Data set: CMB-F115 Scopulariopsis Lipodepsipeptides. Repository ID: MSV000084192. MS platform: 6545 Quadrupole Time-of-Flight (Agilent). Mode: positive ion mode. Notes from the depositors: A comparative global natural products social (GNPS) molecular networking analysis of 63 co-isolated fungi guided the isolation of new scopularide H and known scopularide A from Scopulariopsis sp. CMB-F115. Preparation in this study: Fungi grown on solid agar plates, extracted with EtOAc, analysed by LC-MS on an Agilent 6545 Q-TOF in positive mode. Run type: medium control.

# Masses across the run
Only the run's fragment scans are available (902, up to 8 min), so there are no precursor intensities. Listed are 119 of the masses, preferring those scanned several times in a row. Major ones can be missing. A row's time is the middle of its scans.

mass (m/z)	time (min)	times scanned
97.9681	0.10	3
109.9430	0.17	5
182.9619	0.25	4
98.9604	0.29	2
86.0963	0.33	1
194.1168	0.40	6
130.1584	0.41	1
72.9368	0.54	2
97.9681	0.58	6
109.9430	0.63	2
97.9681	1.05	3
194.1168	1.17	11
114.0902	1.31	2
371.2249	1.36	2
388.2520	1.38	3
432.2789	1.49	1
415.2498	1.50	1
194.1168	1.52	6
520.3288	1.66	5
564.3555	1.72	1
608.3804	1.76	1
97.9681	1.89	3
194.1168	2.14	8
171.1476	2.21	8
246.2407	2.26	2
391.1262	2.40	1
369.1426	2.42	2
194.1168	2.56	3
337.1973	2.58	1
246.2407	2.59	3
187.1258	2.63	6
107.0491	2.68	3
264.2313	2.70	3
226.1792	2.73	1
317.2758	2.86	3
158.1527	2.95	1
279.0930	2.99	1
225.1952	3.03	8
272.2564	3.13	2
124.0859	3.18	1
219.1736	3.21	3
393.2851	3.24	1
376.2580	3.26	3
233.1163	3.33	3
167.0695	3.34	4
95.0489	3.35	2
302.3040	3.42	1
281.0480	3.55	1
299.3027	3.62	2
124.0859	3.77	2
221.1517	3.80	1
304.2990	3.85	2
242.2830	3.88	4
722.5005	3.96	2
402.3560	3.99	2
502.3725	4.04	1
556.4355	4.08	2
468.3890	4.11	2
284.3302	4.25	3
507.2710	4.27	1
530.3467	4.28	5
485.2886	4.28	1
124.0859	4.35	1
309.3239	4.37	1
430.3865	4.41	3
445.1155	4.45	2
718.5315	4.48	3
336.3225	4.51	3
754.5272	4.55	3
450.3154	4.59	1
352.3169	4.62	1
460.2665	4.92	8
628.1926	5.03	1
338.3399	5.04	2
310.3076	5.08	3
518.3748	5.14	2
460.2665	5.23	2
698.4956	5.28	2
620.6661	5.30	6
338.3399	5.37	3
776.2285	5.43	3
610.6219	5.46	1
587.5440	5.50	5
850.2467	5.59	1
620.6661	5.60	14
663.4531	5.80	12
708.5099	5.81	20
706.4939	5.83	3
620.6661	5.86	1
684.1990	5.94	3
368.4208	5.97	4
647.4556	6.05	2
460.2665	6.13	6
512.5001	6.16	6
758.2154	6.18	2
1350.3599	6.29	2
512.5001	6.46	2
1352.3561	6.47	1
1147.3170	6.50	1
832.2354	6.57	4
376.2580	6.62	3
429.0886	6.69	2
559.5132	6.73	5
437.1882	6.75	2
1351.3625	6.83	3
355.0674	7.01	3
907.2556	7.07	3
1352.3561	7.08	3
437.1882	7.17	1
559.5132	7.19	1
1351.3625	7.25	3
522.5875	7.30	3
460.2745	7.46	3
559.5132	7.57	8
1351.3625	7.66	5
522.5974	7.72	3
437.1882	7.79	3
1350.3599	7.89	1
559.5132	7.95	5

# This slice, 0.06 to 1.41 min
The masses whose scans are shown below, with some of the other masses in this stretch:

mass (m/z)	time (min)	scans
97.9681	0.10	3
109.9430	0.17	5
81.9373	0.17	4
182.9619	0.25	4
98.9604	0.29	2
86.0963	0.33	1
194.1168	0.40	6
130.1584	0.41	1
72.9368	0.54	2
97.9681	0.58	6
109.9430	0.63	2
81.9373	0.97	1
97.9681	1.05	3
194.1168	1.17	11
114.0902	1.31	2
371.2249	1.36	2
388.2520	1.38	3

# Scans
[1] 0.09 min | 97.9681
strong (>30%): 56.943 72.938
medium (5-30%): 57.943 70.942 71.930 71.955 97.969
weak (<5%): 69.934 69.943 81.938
Likely inorganic or metal-containing ion.

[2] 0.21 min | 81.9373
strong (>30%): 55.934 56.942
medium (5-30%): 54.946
Likely inorganic or metal-containing ion.

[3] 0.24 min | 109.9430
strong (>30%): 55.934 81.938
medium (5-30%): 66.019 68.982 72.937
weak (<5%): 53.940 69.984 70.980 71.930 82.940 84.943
Likely inorganic or metal-containing ion.

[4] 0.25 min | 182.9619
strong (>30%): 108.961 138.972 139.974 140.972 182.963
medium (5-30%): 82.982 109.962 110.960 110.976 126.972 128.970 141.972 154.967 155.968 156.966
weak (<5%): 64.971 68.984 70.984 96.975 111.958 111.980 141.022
Likely inorganic or metal-containing ion.

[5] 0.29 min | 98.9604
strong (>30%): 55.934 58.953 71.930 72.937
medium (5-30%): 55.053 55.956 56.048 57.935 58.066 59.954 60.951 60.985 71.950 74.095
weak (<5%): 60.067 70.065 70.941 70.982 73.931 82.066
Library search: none. No formula scored well. Neutral losses: HCN to 71.950.

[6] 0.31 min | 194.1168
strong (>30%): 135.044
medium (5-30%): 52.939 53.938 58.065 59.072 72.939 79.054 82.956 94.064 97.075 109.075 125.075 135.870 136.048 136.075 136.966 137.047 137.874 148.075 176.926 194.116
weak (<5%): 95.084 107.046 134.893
Likely formula C11H15NO2 ([M+H]+, ion C11H16NO2+).
Peak formulas, by exact mass: 58.065: C3H8N+ loss of C8H8O2; 79.054: C6H7+ loss of C5H9NO2; 94.064: C6H8N+ loss of C5H8O2; 135.044: C8H7O2+ loss of C3H9N; 136.075: C8H10NO+ loss of C3H6O; 148.075: C9H10NO+ loss of C2H6O; 194.116: C11H16NO2+ precursor

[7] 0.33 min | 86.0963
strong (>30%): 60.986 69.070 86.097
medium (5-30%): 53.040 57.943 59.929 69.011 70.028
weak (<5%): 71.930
Ion formula probably C5H12N+.

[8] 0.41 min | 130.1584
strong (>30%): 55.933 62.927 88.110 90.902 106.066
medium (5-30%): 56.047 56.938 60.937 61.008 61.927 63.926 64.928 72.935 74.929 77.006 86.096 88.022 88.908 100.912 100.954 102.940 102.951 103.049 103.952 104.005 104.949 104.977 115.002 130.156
Ion formula probably C8H20N+. Some main peaks are unassigned, so the spectrum may be mixed.

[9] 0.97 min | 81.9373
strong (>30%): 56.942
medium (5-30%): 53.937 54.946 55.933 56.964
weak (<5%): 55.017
Likely inorganic or metal-containing ion.

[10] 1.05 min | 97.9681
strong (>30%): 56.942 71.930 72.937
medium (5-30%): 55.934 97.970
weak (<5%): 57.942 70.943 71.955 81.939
Likely inorganic or metal-containing ion.

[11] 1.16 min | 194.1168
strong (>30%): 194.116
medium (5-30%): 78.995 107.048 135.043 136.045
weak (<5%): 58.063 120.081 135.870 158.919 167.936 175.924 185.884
[M]+ of C11H16NO2; best candidate, uncertain: (4-carboxyphenyl)methyl-trimethylazanium, C[N+](C)(C)Cc1ccc(C(=O)O)cc1. A better scan would help confirm this.
Peak formulas, by exact mass: 107.048: C7H7O+ loss of C4H9NO; 120.081: C8H10N+ loss of C3H6O2; 135.043: C8H7O2+ loss of C3H9N; 194.116: C11H16NO2+ precursor
Ranked candidates for C11H16NO2 [M]+: (4-carboxyphenyl)methyl-trimethylazanium, C[N+](C)(C)Cc1ccc(C(=O)O)cc1 (57%); not listed (43%)

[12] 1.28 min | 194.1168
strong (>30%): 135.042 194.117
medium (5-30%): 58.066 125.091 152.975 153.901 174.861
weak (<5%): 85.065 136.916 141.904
Likely formula C11H15NO2 ([M+H]+, ion C11H16NO2+).

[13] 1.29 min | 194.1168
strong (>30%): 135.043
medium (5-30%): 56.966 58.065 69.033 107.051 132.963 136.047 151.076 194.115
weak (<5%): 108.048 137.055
Likely formula C11H15NO2 ([M+H]+, ion C11H16NO2+). A better scan would help confirm this.
Peak formulas, by exact mass: 58.065: C3H8N+ loss of C8H8O2; 69.033: C4H5O+ loss of C7H11NO; 135.043: C8H7O2+ loss of C3H9N; 151.076: C9H11O2+ loss of C2H5N; 194.115: C11H16NO2+ precursor
Ranked candidates for C11H15NO2 [M+H]+: 1,3-Benzodioxolylbutanamine, CCC(N)Cc1ccc2c(c1)OCO2 (13%); CC(N)CCc1ccc2cc1OCO2 (8%); CNC(C)Cc1cccc(C(=O)O)c1 (in silico) (4%); 3-[[ethyl(methyl)amino]methyl]benzoic acid, CCN(C)Cc1cccc(C(=O)O)c1 (3%); not listed (72%)

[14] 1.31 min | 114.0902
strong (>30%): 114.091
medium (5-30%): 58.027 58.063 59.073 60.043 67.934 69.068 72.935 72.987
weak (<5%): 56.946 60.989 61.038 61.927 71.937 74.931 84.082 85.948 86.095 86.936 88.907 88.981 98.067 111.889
Ion formula probably C6H12NO+. Another ion of the same compound would help confirm this.

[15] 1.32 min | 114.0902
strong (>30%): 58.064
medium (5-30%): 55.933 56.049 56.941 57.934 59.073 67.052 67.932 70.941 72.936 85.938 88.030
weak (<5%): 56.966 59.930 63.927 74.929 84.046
Ion formula probably C6H12NO+. Another ion of the same compound would help confirm this.
Peak formulas, by exact mass: 56.049: C3H6N+ loss of C3H6O; 58.064: C3H8N+ loss of C3H4O; 84.046: C4H6NO+ loss of C2H6

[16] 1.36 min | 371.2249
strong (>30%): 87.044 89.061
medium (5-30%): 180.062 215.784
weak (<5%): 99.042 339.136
Likely Octaethylene glycol, OCCOCCOCCOCCOCCOCCOCCOCCO or a close isomer (C16H34O9, [M+H]+).
Peak formulas, by exact mass: 87.044: C4H7O2+; 89.061: C4H9O2+
Ranked candidates for C16H34O9 [M+H]+: Octaethylene glycol, OCCOCCOCCOCCOCCOCCOCCOCCO (46%); not listed (54%)

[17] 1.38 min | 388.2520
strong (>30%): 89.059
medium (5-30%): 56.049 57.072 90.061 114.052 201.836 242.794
Comes out with scan 16, and the two masses fit one molecule, C16H34O9, as [M+H]+ there and [M+NH4]+ here. [M+NH4]+ of C16H34O9, probably Octaethylene glycol, OCCOCCOCCOCCOCCOCCOCCOCCO.
Peak formulas, by exact mass: 89.059: C4H9O2+
Ranked candidates for C16H34O9 [M+NH4]+: Octaethylene glycol, OCCOCCOCCOCCOCCOCCOCCOCCO (77%); not listed (23%)

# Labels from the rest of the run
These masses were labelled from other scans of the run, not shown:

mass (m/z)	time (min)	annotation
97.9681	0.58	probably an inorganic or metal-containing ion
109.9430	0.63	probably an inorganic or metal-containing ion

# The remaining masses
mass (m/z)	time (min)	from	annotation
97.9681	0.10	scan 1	probably an inorganic or metal-containing ion
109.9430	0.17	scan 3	probably an inorganic or metal-containing ion
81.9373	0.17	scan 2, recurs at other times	probably an inorganic or metal-containing ion (perhaps background, or a peak's tail)
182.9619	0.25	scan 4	probably an inorganic or metal-containing ion
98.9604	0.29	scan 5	unassigned
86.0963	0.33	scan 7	tentatively C5H12N+
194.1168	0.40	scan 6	probably C11H15NO2 [M+H]+
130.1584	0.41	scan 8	tentatively C8H20N+ (the spectrum may be mixed)
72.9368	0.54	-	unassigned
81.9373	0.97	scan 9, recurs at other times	probably an inorganic or metal-containing ion (perhaps background, or a peak's tail)
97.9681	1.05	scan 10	probably an inorganic or metal-containing ion
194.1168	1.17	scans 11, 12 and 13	tentatively (4-carboxyphenyl)methyl-trimethylazanium, C11H16NO2 [M]+, usually a lab contaminant
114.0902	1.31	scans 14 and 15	tentatively C6H12NO+
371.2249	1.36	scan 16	likely Octaethylene glycol or an isomer, C16H34O9 [M+H]+, usually a lab contaminant
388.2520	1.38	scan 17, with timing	probably [M+NH4]+ of the molecule that gives 371.2249 (likely Octaethylene glycol or an isomer), usually a lab contaminant

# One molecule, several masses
- At 1.36 min, 2 masses probably come from one molecule, likely Octaethylene glycol or an isomer (C16H34O9), usually a lab contaminant: 371.2249 [M+H]+ and 388.2520 [M+NH4]+.